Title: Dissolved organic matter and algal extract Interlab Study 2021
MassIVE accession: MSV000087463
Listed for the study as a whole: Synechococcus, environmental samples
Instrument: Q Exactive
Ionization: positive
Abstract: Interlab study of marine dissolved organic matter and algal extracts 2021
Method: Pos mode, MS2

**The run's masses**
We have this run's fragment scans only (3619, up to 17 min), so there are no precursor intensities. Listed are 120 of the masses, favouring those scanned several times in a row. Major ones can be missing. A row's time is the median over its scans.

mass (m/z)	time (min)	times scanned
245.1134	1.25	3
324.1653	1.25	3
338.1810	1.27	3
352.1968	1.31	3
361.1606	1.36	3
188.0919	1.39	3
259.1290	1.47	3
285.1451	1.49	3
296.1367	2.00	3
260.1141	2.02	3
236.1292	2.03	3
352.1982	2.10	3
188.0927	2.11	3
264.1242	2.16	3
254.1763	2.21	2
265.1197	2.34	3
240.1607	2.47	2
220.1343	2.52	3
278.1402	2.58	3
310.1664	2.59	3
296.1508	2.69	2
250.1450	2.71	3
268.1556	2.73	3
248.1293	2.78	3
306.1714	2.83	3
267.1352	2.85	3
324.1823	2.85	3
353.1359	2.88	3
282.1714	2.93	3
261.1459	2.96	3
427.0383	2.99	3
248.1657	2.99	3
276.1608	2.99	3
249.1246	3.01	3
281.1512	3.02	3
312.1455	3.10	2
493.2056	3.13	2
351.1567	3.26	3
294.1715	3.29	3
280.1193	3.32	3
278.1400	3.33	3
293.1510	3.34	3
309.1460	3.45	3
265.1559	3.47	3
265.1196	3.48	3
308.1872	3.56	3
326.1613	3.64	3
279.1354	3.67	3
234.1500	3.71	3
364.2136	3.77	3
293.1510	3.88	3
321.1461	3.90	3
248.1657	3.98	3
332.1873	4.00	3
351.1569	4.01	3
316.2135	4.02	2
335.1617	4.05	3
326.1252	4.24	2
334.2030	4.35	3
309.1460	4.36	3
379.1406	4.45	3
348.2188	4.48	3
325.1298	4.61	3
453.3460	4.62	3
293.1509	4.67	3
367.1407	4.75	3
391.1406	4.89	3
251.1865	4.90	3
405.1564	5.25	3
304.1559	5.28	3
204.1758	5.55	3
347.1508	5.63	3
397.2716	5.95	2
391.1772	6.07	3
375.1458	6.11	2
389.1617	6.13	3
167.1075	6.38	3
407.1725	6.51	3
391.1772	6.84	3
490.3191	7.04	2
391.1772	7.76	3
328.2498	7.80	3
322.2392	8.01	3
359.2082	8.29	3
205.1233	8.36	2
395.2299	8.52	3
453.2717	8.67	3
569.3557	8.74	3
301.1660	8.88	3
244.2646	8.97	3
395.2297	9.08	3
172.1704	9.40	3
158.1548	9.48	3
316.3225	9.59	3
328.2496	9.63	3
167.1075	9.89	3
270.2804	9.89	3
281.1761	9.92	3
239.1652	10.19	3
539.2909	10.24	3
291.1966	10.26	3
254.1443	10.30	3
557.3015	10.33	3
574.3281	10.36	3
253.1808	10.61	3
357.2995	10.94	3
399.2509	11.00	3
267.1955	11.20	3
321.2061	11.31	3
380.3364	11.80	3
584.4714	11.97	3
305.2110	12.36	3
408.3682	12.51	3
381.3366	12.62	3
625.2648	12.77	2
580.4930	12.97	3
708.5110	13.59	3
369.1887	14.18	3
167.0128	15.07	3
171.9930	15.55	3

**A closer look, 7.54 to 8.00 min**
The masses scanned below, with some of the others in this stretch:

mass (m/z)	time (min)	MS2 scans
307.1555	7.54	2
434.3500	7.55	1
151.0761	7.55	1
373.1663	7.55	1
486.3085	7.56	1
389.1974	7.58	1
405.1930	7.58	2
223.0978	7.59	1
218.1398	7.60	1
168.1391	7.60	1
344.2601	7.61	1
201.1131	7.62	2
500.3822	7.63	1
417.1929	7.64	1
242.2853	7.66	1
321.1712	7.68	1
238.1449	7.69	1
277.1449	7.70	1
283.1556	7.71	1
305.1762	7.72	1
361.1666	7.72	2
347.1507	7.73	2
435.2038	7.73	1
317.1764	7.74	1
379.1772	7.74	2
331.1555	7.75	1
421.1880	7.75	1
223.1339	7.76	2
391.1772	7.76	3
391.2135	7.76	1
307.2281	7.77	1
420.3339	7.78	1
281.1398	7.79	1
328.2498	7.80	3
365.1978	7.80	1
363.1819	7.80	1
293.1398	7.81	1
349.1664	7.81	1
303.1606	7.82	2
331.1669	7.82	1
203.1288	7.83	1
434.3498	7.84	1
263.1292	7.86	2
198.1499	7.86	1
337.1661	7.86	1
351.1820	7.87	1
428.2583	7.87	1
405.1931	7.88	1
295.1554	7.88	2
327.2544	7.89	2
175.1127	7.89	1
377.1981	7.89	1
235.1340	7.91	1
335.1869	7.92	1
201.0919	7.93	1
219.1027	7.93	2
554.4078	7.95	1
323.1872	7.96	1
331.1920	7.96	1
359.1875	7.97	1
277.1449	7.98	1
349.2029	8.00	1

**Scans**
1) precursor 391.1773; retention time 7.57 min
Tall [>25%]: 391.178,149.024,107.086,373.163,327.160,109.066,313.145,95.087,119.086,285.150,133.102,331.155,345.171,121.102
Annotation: Ion C21H27O7+, likely [M+H]+ of C21H26O7; structure open.
Chance of each structure for C21H26O7 [M+H]+:
Salvinorin B, COC(=O)C1CC(O)C(=O)C2C1(C)CCC1C(=O)OC(c3ccoc3)CC12C (0.49)
CC1C(C)C23C(OC(=O)C2C)OC24C(=O)OC1C32C(C)C1OC(=O)C(C)C14C (0.07)
not listed (0.44)
Annotated peaks:
95.087: C7H11+
107.086: C8H11+
109.066: C7H9O+
119.086: C9H11+
149.024: C8H5O3+
285.150: C18H21O3+
313.145: C19H21O4+ (loss of C2H6O3)
327.160: C20H23O4+ (loss of CH2O2 + H2O)
331.155: C19H23O5+ (loss of C2H4O2)
345.171: C20H25O5+ (loss of CH2O2)
391.178: C21H27O7+ (precursor)

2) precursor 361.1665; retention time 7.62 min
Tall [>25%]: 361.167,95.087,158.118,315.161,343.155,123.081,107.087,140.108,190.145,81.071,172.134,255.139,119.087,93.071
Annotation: Ion C20H25O6+, likely [M+H]+ of C20H24O6; structure open.
Annotated peaks:
81.071: C6H9+
93.071: C7H9+
95.087: C7H11+
107.087: C8H11+
119.087: C9H11+
255.139: C17H19O2+
315.161: C19H23O4+ (loss of CH2O2)
343.155: C20H23O5+ (loss of H2O)
361.167: C20H25O6+ (precursor)

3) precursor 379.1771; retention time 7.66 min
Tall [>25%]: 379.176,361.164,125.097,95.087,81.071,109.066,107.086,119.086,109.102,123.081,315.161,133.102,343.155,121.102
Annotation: Ion C20H27O7+, likely [M+H]+ of C20H26O7; structure open.
Annotated peaks:
81.071: C6H9+
95.087: C7H11+
107.086: C8H11+
109.066: C7H9O+
109.102: C8H13+
119.086: C9H11+
125.097: C8H13O+
315.161: C19H23O4+ (loss of CH2O2 + H2O)
343.155: C20H23O5+ (loss of 2 H2O)
379.176: C20H27O7+ (precursor)

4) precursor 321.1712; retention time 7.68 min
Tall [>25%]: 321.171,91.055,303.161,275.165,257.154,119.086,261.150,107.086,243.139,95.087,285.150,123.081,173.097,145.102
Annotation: Ion C18H25O5+, likely [M+H]+ of C18H24O5; structure open.
Annotated peaks:
91.055: C7H7+
95.087: C7H11+
107.086: C8H11+
119.086: C9H11+
145.102: C11H13+
173.097: C12H13O+
243.139: C16H19O2+ (loss of C2H6O3)
257.154: C17H21O2+ (loss of CH2O2 + H2O)
261.150: C16H21O3+ (loss of C2H4O2)
275.165: C17H23O3+ (loss of CH2O2)
285.150: C18H21O3+ (loss of 2 H2O)
303.161: C18H23O4+ (loss of H2O)
321.171: C18H25O5+ (precursor)

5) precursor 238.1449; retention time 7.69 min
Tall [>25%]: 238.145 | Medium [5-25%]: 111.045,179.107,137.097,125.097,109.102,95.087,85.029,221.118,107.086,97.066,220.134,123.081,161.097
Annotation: The ion is C13H20NO3+.
Annotated peaks:
85.029: C4H5O2+
95.087: C7H11+
97.066: C6H9O+
107.086: C8H11+
109.102: C8H13+
111.045: C6H7O2+
125.097: C8H13O+
137.097: C9H13O+
161.097: C11H13O+ (loss of C2H7NO2)
179.107: C11H15O2+ (loss of C2H5NO)
220.134: C13H18NO2+ (loss of H2O)
221.118: C13H17O3+ (loss of NH3)
238.145: C13H20NO3+ (precursor)

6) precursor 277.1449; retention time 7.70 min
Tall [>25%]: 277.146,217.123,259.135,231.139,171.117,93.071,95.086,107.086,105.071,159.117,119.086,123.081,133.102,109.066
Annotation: The ion is C16H21O4+.
Annotated peaks:
93.071: C7H9+
95.086: C7H11+
105.071: C8H9+
107.086: C8H11+
109.066: C7H9O+
119.086: C9H11+
159.117: C12H15+
171.117: C13H15+
217.123: C14H17O2+ (loss of C2H4O2)
231.139: C15H19O2+ (loss of CH2O2)
259.135: C16H19O3+ (loss of H2O)
277.146: C16H21O4+ (precursor)

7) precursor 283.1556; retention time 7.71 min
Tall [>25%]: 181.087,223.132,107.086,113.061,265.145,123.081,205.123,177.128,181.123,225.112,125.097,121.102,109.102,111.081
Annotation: Ion C15H23O5+, likely [M+H]+ of C15H22O5; structure open.
Annotated peaks:
107.086: C8H11+
109.102: C8H13+
111.081: C7H11O+
113.061: C6H9O2+
125.097: C8H13O+
177.128: C12H17O+
181.087: C10H13O3+
181.123: C11H17O2+
205.123: C13H17O2+ (loss of C2H6O3)
265.145: C15H21O4+ (loss of H2O)

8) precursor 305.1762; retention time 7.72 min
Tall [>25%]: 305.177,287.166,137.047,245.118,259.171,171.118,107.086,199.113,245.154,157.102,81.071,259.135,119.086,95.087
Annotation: The ion is C18H25O4+.
Annotated peaks:
81.071: C6H9+
95.087: C7H11+
107.086: C8H11+
119.086: C9H11+
157.102: C12H13+
171.118: C13H15+
199.113: C14H15O+
245.118: C15H17O3+ (loss of C3H8O)
245.154: C16H21O2+ (loss of C2H4O2)
259.135: C16H19O3+ (loss of C2H6O)
259.171: C17H23O2+ (loss of CH2O2)
287.166: C18H23O3+ (loss of H2O)
305.177: C18H25O4+ (precursor)

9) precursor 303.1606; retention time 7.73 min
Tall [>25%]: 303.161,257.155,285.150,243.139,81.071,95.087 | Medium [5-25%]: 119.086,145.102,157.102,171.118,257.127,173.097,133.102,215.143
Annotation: The ion is C18H23O4+.
Annotated peaks:
81.071: C6H9+
95.087: C7H11+
119.086: C9H11+
145.102: C11H13+
157.102: C12H13+
171.118: C13H15+
173.097: C12H13O+
215.143: C15H19O+ (loss of C3H4O3)
243.139: C16H19O2+ (loss of C2H4O2)
257.155: C17H21O2+ (loss of CH2O2)
285.150: C18H21O3+ (loss of H2O)
303.161: C18H23O4+ (precursor)

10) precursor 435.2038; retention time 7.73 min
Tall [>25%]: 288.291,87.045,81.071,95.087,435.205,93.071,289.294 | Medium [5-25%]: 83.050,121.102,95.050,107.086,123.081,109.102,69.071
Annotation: Ion formula probably C23H31O8+.
Annotated peaks:
69.071: C5H9+
81.071: C6H9+
83.050: C5H7O+
87.045: C4H7O2+
93.071: C7H9+
95.050: C6H7O+
95.087: C7H11+
107.086: C8H11+
109.102: C8H13+
435.205: C23H31O8+ (precursor)

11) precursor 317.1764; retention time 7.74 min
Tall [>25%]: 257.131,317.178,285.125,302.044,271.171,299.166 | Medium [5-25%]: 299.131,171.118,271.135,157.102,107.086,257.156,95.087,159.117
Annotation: Ion C19H25O4+, likely [M+H]+ of C19H24O4; structure open.
Annotated peaks:
95.087: C7H11+
107.086: C8H11+
157.102: C12H13+
159.117: C12H15+
171.118: C13H15+
257.156: C17H21O2+ (loss of C2H4O2)
271.135: C17H19O3+ (loss of C2H6O)
271.171: C18H23O2+ (loss of CH2O2)
299.166: C19H23O3+ (loss of H2O)
317.178: C19H25O4+ (precursor)

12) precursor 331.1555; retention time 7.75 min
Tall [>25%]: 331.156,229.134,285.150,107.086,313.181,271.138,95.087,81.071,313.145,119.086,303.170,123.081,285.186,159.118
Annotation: The ion is C19H23O5+.
Annotated peaks:
81.071: C6H9+
95.087: C7H11+
107.086: C8H11+
119.086: C9H11+
159.118: C12H15+
285.150: C18H21O3+ (loss of CH2O2)
313.145: C19H21O4+ (loss of H2O)
331.156: C19H23O5+ (precursor)

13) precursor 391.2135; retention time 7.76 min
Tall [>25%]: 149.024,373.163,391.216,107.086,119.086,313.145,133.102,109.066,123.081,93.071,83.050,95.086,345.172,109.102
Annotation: Ion C22H31O6+, likely [M+H]+ of C22H30O6; structure open.
Chance of each structure for C22H30O6 [M+H]+:
Neoquassin, COC1=CC(C)C2CC3OC(O)CC4C(C)=C(OC)C(=O)C(C2(C)C1=O)C34C (0.37)
CCOC1OC(=O)C23CCC(C)C(C)(CCC4=CC(=O)OC4)C2CCC2OC213 (0.09)
not listed (0.54)
Annotated peaks:
83.050: C5H7O+
93.071: C7H9+
95.086: C7H11+
107.086: C8H11+
109.066: C7H9O+
109.102: C8H13+
119.086: C9H11+
149.024: C8H5O3+
313.145: C19H21O4+
345.172: C20H25O5+ (loss of C2H6O)
391.216: C22H31O6+ (precursor)

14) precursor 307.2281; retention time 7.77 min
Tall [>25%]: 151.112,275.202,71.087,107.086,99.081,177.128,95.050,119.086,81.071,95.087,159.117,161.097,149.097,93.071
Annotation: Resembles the [M+H-H2O]+ spectrum of FA 18:3;O2 (m/z 293.2111); the precursor differs by +CH2. Ion formula C19H31O3+. The formula is firmer than the structure.
Annotated peaks:
71.087: C5H11+
81.071: C6H9+
93.071: C7H9+
95.050: C6H7O+
95.087: C7H11+
99.081: C6H11O+
107.086: C8H11+
119.086: C9H11+
149.097: C10H13O+
151.112: C10H15O+
159.117: C12H15+
161.097: C11H13O+
177.128: C12H17O+
275.202: C18H27O2+ (loss of CH4O)

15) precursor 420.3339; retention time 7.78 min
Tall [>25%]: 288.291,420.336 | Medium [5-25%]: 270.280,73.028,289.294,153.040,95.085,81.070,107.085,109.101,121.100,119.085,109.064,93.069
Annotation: Neutral losses: C5H8O4 to 288.291. Formula candidates: C22H46NO6+ 0.55. Assuming C22H46NO6+: assigned product ions: 288.291 C17H38NO2+, 270.280 C17H36NO+, 153.040 C4H9O6+, 81.070 C6H9+, 73.028 C3H5O2+. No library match.

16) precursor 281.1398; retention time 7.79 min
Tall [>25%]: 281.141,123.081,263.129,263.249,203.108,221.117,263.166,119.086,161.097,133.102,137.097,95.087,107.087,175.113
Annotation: Ion C15H21O5+, likely [M+H]+ of C15H20O5; structure open.
Chance of each structure for C15H20O5 [M+H]+:
Phaseic acid, CC(C=CC1(O)C2(C)COC1(C)CC(=O)C2)=CC(=O)O (0.19)
not listed (0.81)
Annotated peaks:
95.087: C7H11+
107.087: C8H11+
119.086: C9H11+
137.097: C9H13O+
161.097: C11H13O+
175.113: C12H15O+
203.108: C13H15O2+ (loss of C2H6O3)
263.129: C15H19O4+ (loss of H2O)
281.141: C15H21O5+ (precursor)

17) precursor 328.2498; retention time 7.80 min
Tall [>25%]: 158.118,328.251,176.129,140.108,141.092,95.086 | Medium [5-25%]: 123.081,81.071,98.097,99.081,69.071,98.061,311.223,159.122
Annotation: [M+H]+ of C18H33NO4; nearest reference CC(C)CC1NC(=O)CCCCCCCC(C)OC(=O)CC1O, or a close isomer.
Annotated peaks:
140.108: C8H14NO+
158.118: C8H16NO2+
176.129: C8H18NO3+
328.251: C18H34NO4+ (precursor)

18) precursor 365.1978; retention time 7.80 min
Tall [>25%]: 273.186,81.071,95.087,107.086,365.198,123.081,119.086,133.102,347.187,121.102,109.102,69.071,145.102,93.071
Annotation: The ion is C20H29O6+.
Annotated peaks:
69.071: C5H9+
81.071: C6H9+
93.071: C7H9+
95.087: C7H11+
107.086: C8H11+
109.102: C8H13+
119.086: C9H11+
145.102: C11H13+
273.186: C18H25O2+ (loss of C2H4O4)
347.187: C20H27O5+ (loss of H2O)
365.198: C20H29O6+ (precursor)

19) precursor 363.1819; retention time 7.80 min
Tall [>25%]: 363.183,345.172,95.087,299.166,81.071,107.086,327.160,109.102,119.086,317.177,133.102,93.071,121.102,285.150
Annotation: Ion C20H27O6+, likely [M+H]+ of C20H26O6; structure open.
Annotated peaks:
81.071: C6H9+
93.071: C7H9+
95.087: C7H11+
107.086: C8H11+
109.102: C8H13+
119.086: C9H11+
285.150: C18H21O3+ (loss of C2H6O3)
299.166: C19H23O3+ (loss of CH2O2 + H2O)
317.177: C19H25O4+ (loss of CH2O2)
327.160: C20H23O4+ (loss of 2 H2O)
345.172: C20H25O5+ (loss of H2O)
363.183: C20H27O6+ (precursor)

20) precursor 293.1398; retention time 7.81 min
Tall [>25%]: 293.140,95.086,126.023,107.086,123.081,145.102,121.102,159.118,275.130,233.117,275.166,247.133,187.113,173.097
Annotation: The ion is C16H21O5+.
Annotated peaks:
95.086: C7H11+
107.086: C8H11+
145.102: C11H13+
159.118: C12H15+
173.097: C12H13O+
187.113: C13H15O+
233.117: C14H17O3+ (loss of C2H4O2)
247.133: C15H19O3+ (loss of CH2O2)
275.130: C16H19O4+ (loss of H2O)
293.140: C16H21O5+ (precursor)

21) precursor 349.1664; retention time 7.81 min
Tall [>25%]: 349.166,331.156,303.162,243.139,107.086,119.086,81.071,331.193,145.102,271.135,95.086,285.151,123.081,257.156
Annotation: Ion C19H25O6+, likely [M+H]+ of C19H24O6; structure open.
Chance of each structure for C19H24O6 [M+H]+:
Abybetaomicin H, CC1CC(C)C(=O)C2=C3OC4C(C)CC3(OC2=O)C(CCC1=O)C4O (0.19)
Abybetaomicin D, CC1CC(C)C(O)=C2C(=O)OC34CC(C)C5OC23C(CC4C5O)C1=O (0.08)
Eremantholide A, CC1=CC2OC(=O)C3(C)C2C(CC2(C)OC1=CC2=O)OC3(O)C(C)C (0.07)
Eurycomalactone, CC1=CC(=O)C(O)C2(C)C1CC(=O)C1(C)C3C(=O)OC(C3C)C(O)C12 (0.05)
not listed (0.61)
Annotated peaks:
81.071: C6H9+
95.086: C7H11+
107.086: C8H11+
119.086: C9H11+
145.102: C11H13+
243.139: C16H19O2+
257.156: C17H21O2+ (loss of C2H4O4)
271.135: C17H19O3+ (loss of C2H6O3)
285.151: C18H21O3+ (loss of CH2O2 + H2O)
303.162: C18H23O4+ (loss of CH2O2)
331.156: C19H23O5+ (loss of H2O)
349.166: C19H25O6+ (precursor)

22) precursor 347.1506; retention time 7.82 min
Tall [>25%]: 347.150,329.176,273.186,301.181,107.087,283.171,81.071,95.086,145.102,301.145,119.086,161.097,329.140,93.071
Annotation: The ion is C19H23O6+.
Annotated peaks:
81.071: C6H9+
93.071: C7H9+
95.086: C7H11+
107.087: C8H11+
119.086: C9H11+
145.102: C11H13+
161.097: C11H13O+
301.145: C18H21O4+ (loss of CH2O2)
329.140: C19H21O5+ (loss of H2O)
347.150: C19H23O6+ (precursor)

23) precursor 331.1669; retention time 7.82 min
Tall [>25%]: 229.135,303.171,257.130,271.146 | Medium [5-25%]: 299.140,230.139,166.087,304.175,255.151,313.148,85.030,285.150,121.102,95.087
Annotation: Ion C18H23N2O4+, likely [M+H]+ of C18H22N2O4; structure open.
Annotated peaks:
85.030: C4H5O2+
95.087: C7H11+
166.087: C9H12NO2+
229.135: C14H17N2O+
255.151: C16H19N2O+ (loss of C2H4O3)
257.130: C15H17N2O2+ (loss of C3H6O2)
271.146: C16H19N2O2+ (loss of C2H4O2)
299.140: C17H19N2O3+ (loss of CH4O)
303.171: C17H23N2O3+ (loss of CO)

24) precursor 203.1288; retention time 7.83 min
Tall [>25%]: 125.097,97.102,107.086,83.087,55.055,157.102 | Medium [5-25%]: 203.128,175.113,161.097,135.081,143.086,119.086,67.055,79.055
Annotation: Tentatively COC(=O)CCCCCCCC(=O)O or a related isomer (C10H18O4, [M+H]+).
Chance of each structure for C10H18O4 [M+H]+:
COC(=O)CCCCCCCC(=O)O (0.36)
Sebacic acid, O=C(O)CCCCCCCCC(=O)O (0.09)
not listed (0.55)
Annotated peaks:
55.055: C4H7+
67.055: C5H7+
79.055: C6H7+
83.087: C6H11+
97.102: C7H13+
107.086: C8H11+
119.086: C9H11+
125.097: C8H13O+ (loss of C2H6O3)
203.128: C10H19O4+ (precursor)

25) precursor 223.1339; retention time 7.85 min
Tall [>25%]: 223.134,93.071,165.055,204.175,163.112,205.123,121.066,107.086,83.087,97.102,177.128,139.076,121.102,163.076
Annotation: The ion is C13H19O3+.
Annotated peaks:
83.087: C6H11+
93.071: C7H9+
97.102: C7H13+
107.086: C8H11+
121.066: C8H9O+
139.076: C8H11O2+ (loss of C5H8O)
163.076: C10H11O2+ (loss of C3H8O)
163.112: C11H15O+ (loss of C2H4O2)
165.055: C9H9O3+ (loss of C4H10)
177.128: C12H17O+ (loss of CH2O2)
205.123: C13H17O2+ (loss of H2O)
223.134: C13H19O3+ (precursor)

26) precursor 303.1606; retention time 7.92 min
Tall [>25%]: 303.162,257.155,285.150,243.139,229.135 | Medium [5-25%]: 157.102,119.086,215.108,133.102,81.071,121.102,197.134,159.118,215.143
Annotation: The ion is C18H23O4+.
Annotated peaks:
81.071: C6H9+
119.086: C9H11+
157.102: C12H13+
159.118: C12H15+
197.134: C15H17+
215.108: C14H15O2+ (loss of C4H8O2)
243.139: C16H19O2+ (loss of C2H4O2)
257.155: C17H21O2+ (loss of CH2O2)
285.150: C18H21O3+ (loss of H2O)
303.162: C18H23O4+ (precursor)

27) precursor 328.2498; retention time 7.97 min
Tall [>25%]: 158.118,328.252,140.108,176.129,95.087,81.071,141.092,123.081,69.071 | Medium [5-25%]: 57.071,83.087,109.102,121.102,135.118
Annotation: The ion is C18H34NO4+.
Annotated peaks:
57.071: C4H9+
69.071: C5H9+
81.071: C6H9+
83.087: C6H11+
95.087: C7H11+
109.102: C8H13+
135.118: C10H15+
140.108: C8H14NO+
141.092: C8H13O2+
158.118: C8H16NO2+
176.129: C8H18NO3+
328.252: C18H34NO4+ (precursor)

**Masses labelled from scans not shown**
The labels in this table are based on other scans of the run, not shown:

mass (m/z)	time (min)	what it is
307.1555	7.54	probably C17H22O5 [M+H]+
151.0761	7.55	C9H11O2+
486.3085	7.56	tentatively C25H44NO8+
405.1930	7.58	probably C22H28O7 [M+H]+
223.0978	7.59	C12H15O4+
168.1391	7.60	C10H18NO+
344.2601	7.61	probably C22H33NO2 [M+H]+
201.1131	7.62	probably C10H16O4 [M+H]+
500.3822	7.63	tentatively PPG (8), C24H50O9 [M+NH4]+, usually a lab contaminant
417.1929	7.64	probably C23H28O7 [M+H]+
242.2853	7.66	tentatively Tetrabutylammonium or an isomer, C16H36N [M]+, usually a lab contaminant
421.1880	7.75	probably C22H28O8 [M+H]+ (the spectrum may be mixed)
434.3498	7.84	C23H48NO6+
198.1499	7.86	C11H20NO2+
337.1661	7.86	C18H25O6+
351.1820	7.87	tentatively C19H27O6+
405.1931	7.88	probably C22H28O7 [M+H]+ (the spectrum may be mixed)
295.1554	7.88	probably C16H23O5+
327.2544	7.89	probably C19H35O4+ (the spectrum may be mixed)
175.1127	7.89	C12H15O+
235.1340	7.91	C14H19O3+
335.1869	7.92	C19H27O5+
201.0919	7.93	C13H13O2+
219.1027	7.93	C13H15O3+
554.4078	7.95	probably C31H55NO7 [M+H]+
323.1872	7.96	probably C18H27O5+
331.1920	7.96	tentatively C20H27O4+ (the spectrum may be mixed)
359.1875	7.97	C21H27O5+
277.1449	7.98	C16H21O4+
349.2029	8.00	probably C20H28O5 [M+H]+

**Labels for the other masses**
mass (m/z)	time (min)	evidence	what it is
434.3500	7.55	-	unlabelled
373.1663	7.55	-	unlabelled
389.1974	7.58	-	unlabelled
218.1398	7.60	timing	probably [M+NH4]+ of the molecule that gives 201.1131 (C10H16O4)
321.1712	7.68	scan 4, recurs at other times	probably C18H24O5 [M+H]+ (perhaps background, or a peak's tail)
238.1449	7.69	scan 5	C13H20NO3+
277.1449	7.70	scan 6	C16H21O4+
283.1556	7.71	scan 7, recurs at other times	probably C15H22O5 [M+H]+ (perhaps background, or a peak's tail)
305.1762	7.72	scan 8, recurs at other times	C18H25O4+ (perhaps background, or a peak's tail)
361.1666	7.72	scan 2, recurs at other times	probably C20H24O6 [M+H]+ (perhaps background, or a peak's tail)
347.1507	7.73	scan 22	C19H23O6+
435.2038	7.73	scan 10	tentatively C23H31O8+
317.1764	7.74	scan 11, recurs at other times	probably C19H24O4 [M+H]+ (perhaps background, or a peak's tail)
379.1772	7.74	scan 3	probably C20H26O7 [M+H]+
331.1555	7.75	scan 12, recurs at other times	C19H23O5+ (perhaps background, or a peak's tail)
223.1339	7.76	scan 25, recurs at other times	C13H19O3+ (perhaps background, or a peak's tail)
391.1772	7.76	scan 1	probably C21H26O7 [M+H]+
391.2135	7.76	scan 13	probably C22H30O6 [M+H]+
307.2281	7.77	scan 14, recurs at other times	C19H31O3+ (perhaps background, or a peak's tail)
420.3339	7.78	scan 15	unlabelled
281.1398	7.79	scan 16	probably C15H20O5 [M+H]+
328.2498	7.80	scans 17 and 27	tentatively CC(C)CC1NC(=O)CCCCCCCC(C)OC(=O)CC1O or an isomer, C18H33NO4 [M+H]+
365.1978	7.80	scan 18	C20H29O6+
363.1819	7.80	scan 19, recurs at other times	probably C20H26O6 [M+H]+ (perhaps background, or a peak's tail)
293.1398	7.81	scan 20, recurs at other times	C16H21O5+ (perhaps background, or a peak's tail)
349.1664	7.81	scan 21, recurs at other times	probably C19H24O6 [M+H]+ (perhaps background, or a peak's tail)
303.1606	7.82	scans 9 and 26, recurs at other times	C18H23O4+ (perhaps background, or a peak's tail)
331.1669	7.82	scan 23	probably C18H22N2O4 [M+H]+
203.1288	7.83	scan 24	tentatively COC(=O)CCCCCCCC(=O)O or an isomer, C10H18O4 [M+H]+
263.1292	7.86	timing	probably [M+H-H2O]+ of the molecule that gives 281.1398 (C15H20O5)
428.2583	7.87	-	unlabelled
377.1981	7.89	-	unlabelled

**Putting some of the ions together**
- At 7.62 min, 2 masses probably come from one molecule, C10H16O4: 201.1131 [M+H]+ and 218.1398 [M+NH4]+.
- At 7.79 min, 2 masses probably come from one molecule, C15H20O5: 281.1398 [M+H]+ and 263.1292 [M+H-H2O]+.